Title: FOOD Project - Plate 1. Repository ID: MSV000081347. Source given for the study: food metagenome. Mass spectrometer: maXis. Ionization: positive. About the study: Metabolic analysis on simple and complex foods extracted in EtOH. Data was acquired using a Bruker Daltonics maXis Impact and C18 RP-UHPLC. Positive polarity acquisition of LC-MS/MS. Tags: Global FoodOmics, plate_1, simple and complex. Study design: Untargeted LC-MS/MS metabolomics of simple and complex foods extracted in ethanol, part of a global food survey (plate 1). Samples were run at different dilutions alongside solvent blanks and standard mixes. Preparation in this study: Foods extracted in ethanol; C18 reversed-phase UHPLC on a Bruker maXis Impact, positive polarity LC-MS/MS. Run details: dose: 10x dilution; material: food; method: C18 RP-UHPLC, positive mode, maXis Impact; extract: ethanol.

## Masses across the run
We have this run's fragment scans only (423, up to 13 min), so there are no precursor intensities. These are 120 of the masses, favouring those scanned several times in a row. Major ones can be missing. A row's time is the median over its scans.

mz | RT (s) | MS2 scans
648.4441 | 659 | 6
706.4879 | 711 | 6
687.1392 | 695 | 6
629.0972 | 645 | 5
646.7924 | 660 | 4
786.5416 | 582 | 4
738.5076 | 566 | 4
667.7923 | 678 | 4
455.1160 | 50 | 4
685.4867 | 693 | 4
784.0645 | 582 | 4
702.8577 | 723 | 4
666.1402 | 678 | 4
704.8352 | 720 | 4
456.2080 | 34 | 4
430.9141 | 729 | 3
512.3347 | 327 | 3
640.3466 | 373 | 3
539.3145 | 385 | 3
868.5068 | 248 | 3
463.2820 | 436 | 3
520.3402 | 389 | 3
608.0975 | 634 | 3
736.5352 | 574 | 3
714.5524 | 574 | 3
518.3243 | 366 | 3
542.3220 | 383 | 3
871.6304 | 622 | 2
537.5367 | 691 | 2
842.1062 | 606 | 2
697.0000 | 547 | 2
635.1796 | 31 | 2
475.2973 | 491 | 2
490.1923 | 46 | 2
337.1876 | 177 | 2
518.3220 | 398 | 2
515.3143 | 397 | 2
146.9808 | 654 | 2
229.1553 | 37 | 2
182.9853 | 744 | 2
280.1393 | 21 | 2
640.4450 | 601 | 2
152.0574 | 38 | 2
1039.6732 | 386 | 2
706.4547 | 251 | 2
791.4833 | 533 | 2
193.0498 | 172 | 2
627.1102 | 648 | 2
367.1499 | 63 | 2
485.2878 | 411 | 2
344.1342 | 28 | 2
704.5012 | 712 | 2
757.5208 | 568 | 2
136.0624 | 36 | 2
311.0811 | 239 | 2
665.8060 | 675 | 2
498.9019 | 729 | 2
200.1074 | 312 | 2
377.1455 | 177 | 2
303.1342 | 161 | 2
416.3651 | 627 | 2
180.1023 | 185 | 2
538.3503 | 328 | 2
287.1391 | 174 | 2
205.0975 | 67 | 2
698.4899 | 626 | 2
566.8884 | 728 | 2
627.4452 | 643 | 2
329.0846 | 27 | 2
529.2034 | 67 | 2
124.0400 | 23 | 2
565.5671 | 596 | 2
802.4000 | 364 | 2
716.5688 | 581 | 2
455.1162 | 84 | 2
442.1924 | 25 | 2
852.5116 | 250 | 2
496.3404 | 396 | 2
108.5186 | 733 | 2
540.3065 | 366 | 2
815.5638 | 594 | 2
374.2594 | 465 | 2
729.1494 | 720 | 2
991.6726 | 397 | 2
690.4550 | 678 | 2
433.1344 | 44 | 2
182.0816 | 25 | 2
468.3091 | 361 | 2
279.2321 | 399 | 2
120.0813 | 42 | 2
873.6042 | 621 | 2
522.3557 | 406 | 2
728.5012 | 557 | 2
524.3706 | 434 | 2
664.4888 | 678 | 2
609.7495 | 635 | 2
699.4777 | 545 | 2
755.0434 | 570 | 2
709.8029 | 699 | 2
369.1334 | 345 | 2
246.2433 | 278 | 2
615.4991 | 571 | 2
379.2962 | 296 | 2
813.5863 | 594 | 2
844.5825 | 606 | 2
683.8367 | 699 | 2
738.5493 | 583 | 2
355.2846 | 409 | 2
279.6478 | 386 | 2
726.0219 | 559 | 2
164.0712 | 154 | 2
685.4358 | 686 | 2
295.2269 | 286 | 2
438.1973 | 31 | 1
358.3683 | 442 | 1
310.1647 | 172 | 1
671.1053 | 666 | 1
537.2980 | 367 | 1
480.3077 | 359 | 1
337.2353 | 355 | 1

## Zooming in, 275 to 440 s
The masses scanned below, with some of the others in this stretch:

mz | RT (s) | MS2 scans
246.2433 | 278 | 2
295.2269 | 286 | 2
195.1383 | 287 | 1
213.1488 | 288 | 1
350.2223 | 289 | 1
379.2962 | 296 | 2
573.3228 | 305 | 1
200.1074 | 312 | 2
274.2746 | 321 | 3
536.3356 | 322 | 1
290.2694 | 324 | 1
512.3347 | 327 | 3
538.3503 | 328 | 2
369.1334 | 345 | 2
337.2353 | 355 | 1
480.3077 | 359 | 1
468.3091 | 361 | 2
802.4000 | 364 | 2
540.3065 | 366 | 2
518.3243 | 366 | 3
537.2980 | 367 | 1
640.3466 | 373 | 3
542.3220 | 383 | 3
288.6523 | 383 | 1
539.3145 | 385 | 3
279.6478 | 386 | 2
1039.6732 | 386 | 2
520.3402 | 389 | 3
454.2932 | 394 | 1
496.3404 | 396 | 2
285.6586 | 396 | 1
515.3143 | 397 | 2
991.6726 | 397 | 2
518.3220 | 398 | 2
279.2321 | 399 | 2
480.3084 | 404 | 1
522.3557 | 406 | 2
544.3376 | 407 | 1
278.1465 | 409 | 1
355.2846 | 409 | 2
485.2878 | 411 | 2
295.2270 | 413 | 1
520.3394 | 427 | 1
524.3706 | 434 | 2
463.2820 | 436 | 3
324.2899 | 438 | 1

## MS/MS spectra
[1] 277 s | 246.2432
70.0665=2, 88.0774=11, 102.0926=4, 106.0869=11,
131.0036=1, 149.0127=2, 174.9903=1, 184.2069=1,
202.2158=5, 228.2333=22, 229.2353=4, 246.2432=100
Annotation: The ion is C14H32NO2+. A better scan would help confirm this. (p = 0.98).
Annotated peaks: m/z 246.2432 C14H32NO2+ (precursor) | m/z 228.2333 C14H30NO+ | m/z 184.2069 C12H26N+ | m/z 106.0869 C4H12NO2+ | m/z 102.0926 C5H12NO+ | m/z 70.0665 C4H8N+
Ranked candidates: 2-[decyl(2-hydroxyethyl)amino]ethanol, CCCCCCCCCCN(CCO)CCO as [M+H]+ 39% | Myristic acid, CCCCCCCCCCCCCC(=O)O as [M+NH4]+ 11% | none of these 50%

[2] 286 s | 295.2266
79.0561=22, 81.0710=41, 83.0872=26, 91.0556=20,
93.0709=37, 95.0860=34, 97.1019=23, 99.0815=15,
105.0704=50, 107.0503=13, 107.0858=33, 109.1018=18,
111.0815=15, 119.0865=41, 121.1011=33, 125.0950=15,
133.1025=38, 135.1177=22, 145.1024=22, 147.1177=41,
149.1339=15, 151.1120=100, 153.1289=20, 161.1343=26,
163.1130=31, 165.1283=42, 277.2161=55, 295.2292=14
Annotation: Ion C18H31O3+, likely [M+H]+ of C18H30O3; structure open. (p = 0.88).
Annotated peaks: m/z 295.2292 C18H31O3+ (precursor) | m/z 165.1283 C11H17O+ | m/z 163.1130 C11H15O+ | m/z 161.1343 C12H17+ | m/z 153.1289 C10H17O+ | m/z 151.1120 C10H15O+ | m/z 149.1339 C11H17+ | m/z 147.1177 C11H15+ | m/z 145.1024 C11H13+ | m/z 135.1177 C10H15+ | m/z 133.1025 C10H13+ | m/z 121.1011 C9H13+ | m/z 119.0865 C9H11+ | m/z 111.0815 C7H11O+ | m/z 109.1018 C8H13+ | m/z 107.0858 C8H11+ | m/z 107.0503 C7H7O+ | m/z 105.0704 C8H9+ | m/z 99.0815 C6H11O+ | m/z 97.1019 C7H13+ | m/z 95.0860 C7H11+ | m/z 93.0709 C7H9+ | m/z 91.0556 C7H7+ | m/z 81.0710 C6H9+

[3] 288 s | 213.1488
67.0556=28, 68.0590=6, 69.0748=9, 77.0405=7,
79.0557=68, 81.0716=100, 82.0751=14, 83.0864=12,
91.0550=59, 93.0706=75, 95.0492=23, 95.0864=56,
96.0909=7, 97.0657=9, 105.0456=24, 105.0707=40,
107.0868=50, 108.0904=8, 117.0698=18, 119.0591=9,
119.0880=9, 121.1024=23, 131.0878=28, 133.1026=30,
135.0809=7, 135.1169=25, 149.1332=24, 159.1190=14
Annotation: The ion is C12H21O3+. (p = 1.00).
Annotated peaks: m/z 149.1332 C11H17+ | m/z 135.1169 C10H15+ | m/z 135.0809 C9H11O+ | m/z 133.1026 C10H13+ | m/z 121.1024 C9H13+ | m/z 117.0698 C9H9+ | m/z 107.0868 C8H11+ | m/z 105.0707 C8H9+ | m/z 97.0657 C6H9O+ | m/z 95.0864 C7H11+ | m/z 95.0492 C6H7O+ | m/z 93.0706 C7H9+ | m/z 91.0550 C7H7+ | m/z 83.0864 C6H11+
Ranked candidates for C12H22O4 [M+H-H2O]+: Dodecanedioic acid, O=C(O)CCCCCCCCCCC(=O)O 13% | none of these 87%

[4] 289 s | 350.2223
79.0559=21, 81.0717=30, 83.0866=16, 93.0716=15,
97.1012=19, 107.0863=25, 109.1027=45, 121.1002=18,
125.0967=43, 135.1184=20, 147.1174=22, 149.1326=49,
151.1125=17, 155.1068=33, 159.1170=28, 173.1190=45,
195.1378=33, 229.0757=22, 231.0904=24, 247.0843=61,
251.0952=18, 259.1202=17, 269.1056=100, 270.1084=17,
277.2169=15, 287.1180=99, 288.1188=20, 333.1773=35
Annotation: Fragments with one fitting formula: 151.1125 C10H15O+, 149.1326 C11H17+, 147.1174 C11H15+, 125.0967 C8H13O+, 107.0863 C8H11+, 97.1012 C7H13+, 83.0866 C6H11+. Formula: undetermined. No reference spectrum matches.

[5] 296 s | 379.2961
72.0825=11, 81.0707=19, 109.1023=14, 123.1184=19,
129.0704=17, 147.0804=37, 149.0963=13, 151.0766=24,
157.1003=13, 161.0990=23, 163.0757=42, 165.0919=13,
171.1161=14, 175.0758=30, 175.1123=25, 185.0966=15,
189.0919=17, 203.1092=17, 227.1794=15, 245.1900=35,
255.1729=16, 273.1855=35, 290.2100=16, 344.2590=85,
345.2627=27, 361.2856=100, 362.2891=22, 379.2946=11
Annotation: Ion formula probably C22H39N2O3+. (p = 0.54).
Annotated peaks: m/z 379.2946 C22H39N2O3+ (precursor) | m/z 361.2856 C22H37N2O2+ | m/z 344.2590 C22H34NO2+ | m/z 255.1729 C13H23N2O3+ | m/z 189.0919 C12H13O2+ | m/z 185.0966 C13H13O+ | m/z 175.1123 C12H15O+ | m/z 175.0758 C11H11O2+ | m/z 165.0919 C10H13O2+ | m/z 163.0757 C10H11O2+ | m/z 151.0766 C9H11O2+ | m/z 149.0963 C10H13O+ | m/z 147.0804 C10H11O+ | m/z 129.0704 C10H9+ | m/z 123.1184 C9H15+ | m/z 109.1023 C8H13+ | m/z 81.0707 C6H9+

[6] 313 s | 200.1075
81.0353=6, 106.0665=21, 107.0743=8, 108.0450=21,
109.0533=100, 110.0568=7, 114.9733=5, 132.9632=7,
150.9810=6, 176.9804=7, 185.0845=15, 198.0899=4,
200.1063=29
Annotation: Ion C13H14NO+, likely [M+H]+ of C13H13NO; structure open. (p = 0.93). Class: Benzene and substituted derivatives. A better scan would help confirm this.
Annotated peaks: m/z 200.1063 C13H14NO+ (precursor) | m/z 185.0845 C12H11NO+• | m/z 109.0533 C6H7NO+• | m/z 108.0450 C6H6NO+ | m/z 106.0665 C7H8N+

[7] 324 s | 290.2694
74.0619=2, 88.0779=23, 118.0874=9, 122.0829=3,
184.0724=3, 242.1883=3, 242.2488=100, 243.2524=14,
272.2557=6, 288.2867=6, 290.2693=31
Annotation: Ion formula probably C16H36NO3+. (p = 0.50).
Annotated peaks: m/z 290.2693 C16H36NO3+ (precursor) | m/z 242.2488 C15H32NO+ | m/z 118.0874 C5H12NO2+
Ranked candidates for C16H36NO3 [M]+: dodecyl-hydroxy-bis(2-hydroxyethyl)azanium, CCCCCCCCCCCC[N+](O)(CCO)CCO 43% | none of these 57%

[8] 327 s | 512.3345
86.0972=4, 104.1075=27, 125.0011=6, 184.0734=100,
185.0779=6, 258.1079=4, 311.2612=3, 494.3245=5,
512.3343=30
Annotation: A weak lead: LPC 16:0;O, C24H50NO8P, [M+H]+. (p = 0.97).
Annotated peaks: m/z 512.3343 C24H51NO8P+ (precursor) | m/z 184.0734 C5H15NO4P+ | m/z 125.0011 C2H6O4P+ | m/z 104.1075 C5H14NO+ | m/z 86.0972 C5H12N+

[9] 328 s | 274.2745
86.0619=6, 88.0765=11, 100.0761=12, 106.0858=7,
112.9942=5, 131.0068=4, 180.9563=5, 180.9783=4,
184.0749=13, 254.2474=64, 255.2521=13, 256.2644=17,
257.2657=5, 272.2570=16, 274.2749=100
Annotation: The ion is C16H36NO2+. A better scan would help confirm this.

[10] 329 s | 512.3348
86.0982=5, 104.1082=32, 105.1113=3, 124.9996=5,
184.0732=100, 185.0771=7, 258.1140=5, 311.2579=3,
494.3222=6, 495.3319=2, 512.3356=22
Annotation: A weak lead: LPC 16:0;O, C24H50NO8P, [M+H]+. (p = 0.98).
Annotated peaks: m/z 512.3356 C24H51NO8P+ (precursor) | m/z 124.9996 C2H6O4P+ | m/z 104.1082 C5H14NO+

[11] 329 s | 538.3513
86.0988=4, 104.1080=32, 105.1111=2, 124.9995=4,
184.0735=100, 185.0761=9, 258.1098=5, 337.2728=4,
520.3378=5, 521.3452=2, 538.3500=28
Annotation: Ion C26H53NO8P+, likely [M+H]+ of C26H52NO8P; structure open. (p = 0.92). Class: Glycerophospholipids. A better scan would help confirm this.
Annotated peaks: m/z 538.3500 C26H53NO8P+ (precursor) | m/z 184.0735 C5H15NO4P+ | m/z 104.1080 C5H14NO+

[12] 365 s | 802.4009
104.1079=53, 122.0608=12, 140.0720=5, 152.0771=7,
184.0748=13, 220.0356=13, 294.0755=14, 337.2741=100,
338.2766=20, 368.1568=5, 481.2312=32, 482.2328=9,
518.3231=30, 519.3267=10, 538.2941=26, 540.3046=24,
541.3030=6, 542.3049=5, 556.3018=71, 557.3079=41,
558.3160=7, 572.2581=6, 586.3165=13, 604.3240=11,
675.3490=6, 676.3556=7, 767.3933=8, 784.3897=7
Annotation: Fragments with one fitting formula: 140.0720 C7H10NO2+, 122.0608 C7H8NO+, 104.1079 C5H14NO+. Formula: undetermined. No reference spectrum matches.

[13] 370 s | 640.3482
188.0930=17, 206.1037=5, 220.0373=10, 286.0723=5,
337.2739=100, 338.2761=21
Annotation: The ion is C29H55NO12P+.

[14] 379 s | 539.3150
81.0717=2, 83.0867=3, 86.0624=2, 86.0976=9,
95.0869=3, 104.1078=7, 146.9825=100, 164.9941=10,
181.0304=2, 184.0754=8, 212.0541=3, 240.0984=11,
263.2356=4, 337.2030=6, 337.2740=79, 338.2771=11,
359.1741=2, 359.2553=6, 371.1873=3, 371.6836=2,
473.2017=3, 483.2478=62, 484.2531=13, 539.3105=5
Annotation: Fragments with one fitting formula: 104.1078 C5H14NO+, 86.0976 C5H12N+. Formula: undetermined. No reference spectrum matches.

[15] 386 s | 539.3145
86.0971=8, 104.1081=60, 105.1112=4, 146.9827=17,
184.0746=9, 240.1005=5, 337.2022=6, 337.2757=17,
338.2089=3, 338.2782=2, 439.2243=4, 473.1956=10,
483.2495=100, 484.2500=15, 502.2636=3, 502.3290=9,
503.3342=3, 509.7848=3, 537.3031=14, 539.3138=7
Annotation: Fragments with one fitting formula: 104.1081 C5H14NO+, 86.0971 C5H12N+. Formula: undetermined. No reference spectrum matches.

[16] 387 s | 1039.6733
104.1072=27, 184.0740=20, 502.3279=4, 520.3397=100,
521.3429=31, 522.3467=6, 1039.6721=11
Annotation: Ion formula probably C52H101N2O14P2+. Some main peaks are unassigned, so the spectrum may be mixed.

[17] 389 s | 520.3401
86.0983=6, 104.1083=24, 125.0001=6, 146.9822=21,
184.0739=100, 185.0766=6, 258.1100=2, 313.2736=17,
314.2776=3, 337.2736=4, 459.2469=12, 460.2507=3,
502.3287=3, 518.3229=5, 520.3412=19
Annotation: A weak lead: LPC 18:2, C26H50NO7P, [M+H]+. Another ion of the same compound would help confirm this. (p = 0.66).
Annotated peaks: m/z 520.3412 C26H51NO7P+ (precursor) | m/z 184.0739 C5H15NO4P+ | m/z 125.0001 C2H6O4P+ | m/z 104.1083 C5H14NO+

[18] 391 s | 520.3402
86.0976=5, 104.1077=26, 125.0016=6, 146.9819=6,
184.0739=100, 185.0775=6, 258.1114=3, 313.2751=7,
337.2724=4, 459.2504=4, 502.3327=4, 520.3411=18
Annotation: A weak lead: LPC 18:2, C26H50NO7P, [M+H]+. (p = 0.54).
Annotated peaks: m/z 520.3411 C26H51NO7P+ (precursor) | m/z 313.2751 C19H37O3+ | m/z 184.0739 C5H15NO4P+ | m/z 104.1077 C5H14NO+ | m/z 86.0976 C5H12N+

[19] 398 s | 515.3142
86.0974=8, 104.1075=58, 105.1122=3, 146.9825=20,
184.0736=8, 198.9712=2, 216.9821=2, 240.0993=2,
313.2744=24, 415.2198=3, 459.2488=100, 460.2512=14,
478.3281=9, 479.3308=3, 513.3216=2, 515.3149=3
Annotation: Fragments with one fitting formula: 104.1075 C5H14NO+, 86.0974 C5H12N+. Formula: undetermined. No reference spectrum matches.

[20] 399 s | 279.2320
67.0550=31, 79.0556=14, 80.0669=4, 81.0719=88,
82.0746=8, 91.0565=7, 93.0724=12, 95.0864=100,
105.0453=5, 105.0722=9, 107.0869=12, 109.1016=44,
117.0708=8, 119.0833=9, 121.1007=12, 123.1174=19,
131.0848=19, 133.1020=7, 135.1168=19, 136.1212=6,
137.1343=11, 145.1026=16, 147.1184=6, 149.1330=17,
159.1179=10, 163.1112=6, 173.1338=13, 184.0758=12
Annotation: Probably FA 18:3, C18H30O2, as [M+H]+. (p = 0.81).
Annotated peaks: m/z 149.1330 C11H17+ | m/z 147.1184 C11H15+ | m/z 145.1026 C11H13+ | m/z 135.1168 C10H15+ | m/z 133.1020 C10H13+ | m/z 123.1174 C9H15+ | m/z 117.0708 C9H9+ | m/z 109.1016 C8H13+ | m/z 107.0869 C8H11+ | m/z 95.0864 C7H11+ | m/z 79.0556 C6H7+ | m/z 67.0550 C5H7+

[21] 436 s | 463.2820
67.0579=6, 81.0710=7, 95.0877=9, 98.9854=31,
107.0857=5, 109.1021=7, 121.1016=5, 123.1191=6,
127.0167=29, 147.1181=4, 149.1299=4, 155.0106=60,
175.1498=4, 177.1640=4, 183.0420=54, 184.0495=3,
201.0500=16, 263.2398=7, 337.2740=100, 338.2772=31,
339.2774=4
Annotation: The ion is C23H44O7P+. (p = 1.00). Class: Glycerophospholipids.
Annotated peaks: m/z 183.0420 C5H12O5P+ | m/z 155.0106 C3H8O5P+ | m/z 147.1181 C11H15+ | m/z 127.0167 C2H8O4P+ | m/z 121.1016 C9H13+ | m/z 109.1021 C8H13+ | m/z 107.0857 C8H11+ | m/z 98.9854 H4O4P+ | m/z 81.0710 C6H9+

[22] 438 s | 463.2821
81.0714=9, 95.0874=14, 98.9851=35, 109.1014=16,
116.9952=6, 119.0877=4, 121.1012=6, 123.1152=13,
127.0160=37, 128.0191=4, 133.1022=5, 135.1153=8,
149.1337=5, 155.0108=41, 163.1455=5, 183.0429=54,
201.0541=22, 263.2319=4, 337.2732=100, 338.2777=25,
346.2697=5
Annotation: The ion is C23H44O7P+. (p = 1.00). Class: Glycerophospholipids.
Annotated peaks: m/z 201.0541 C5H14O6P+ | m/z 183.0429 C5H12O5P+ | m/z 155.0108 C3H8O5P+ | m/z 149.1337 C11H17+ | m/z 133.1022 C10H13+ | m/z 127.0160 C2H8O4P+ | m/z 121.1012 C9H13+ | m/z 109.1014 C8H13+ | m/z 98.9851 H4O4P+

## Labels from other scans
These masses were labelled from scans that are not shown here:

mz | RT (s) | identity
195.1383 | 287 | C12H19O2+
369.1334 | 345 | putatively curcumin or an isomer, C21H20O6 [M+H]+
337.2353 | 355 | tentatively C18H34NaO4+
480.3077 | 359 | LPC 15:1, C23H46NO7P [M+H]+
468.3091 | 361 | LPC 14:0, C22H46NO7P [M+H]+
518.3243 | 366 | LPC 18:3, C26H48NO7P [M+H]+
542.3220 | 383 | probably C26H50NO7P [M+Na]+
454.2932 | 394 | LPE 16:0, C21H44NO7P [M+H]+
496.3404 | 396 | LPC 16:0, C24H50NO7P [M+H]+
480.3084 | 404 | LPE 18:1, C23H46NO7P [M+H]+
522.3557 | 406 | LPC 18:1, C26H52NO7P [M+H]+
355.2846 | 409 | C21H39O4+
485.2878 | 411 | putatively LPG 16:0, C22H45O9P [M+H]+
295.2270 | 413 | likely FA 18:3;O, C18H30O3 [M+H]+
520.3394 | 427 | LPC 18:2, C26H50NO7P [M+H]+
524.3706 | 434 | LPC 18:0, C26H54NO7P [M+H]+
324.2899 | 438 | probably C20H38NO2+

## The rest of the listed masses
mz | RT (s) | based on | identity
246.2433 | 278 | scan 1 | probably C14H32NO2+
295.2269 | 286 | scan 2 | probably C18H30O3 [M+H]+
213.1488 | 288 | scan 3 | C12H21O3+
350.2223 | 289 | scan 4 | unknown
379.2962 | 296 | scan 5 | tentatively C22H39N2O3+
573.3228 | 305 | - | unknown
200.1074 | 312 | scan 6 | probably C13H13NO [M+H]+
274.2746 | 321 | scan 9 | probably C16H36NO2+
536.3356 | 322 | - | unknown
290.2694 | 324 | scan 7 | tentatively C16H36NO3+
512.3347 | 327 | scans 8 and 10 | tentatively LPC 16:0;O, C24H50NO8P [M+H]+
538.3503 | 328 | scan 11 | probably C26H52NO8P [M+H]+
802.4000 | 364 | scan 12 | unknown
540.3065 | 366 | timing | probably [M+Na]+ of the molecule that gives 518.3243 (LPC 18:3)
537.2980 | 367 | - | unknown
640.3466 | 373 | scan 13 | probably C29H55NO12P+
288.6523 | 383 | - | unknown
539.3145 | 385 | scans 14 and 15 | unknown
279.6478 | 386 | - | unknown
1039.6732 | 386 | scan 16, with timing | probably [2M+H]+ of the molecule that gives 520.3402 (tentatively LPC 18:2)
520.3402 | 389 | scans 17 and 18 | tentatively LPC 18:2, C26H50NO7P [M+H]+
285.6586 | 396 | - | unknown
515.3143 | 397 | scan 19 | unknown
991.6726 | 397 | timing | probably [2M+H]+ of the molecule that gives 496.3404 (LPC 16:0)
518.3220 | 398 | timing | probably [M+Na]+ of the molecule that gives 496.3404 (LPC 16:0)
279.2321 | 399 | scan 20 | likely FA 18:3, C18H30O2 [M+H]+
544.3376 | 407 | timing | probably [M+Na]+ of the molecule that gives 522.3557 (LPC 18:1)
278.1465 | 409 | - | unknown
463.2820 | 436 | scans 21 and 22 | C23H44O7P+

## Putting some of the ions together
- At 366 s, 2 masses probably come from one molecule, LPC 18:3 (C26H48NO7P): 518.3243 [M+H]+ and 540.3065 [M+Na]+.
- At 389 s, 2 masses probably come from one molecule, tentatively LPC 18:2 (C26H50NO7P): 520.3402 [M+H]+ and 1039.6732 [2M+H]+.
- At 396 s, 3 masses probably come from one molecule, LPC 16:0 (C24H50NO7P): 496.3404 [M+H]+, 518.3220 [M+Na]+ and 991.6726 [2M+H]+.
- At 406 s, 2 masses probably come from one molecule, LPC 18:1 (C26H52NO7P): 522.3557 [M+H]+ and 544.3376 [M+Na]+.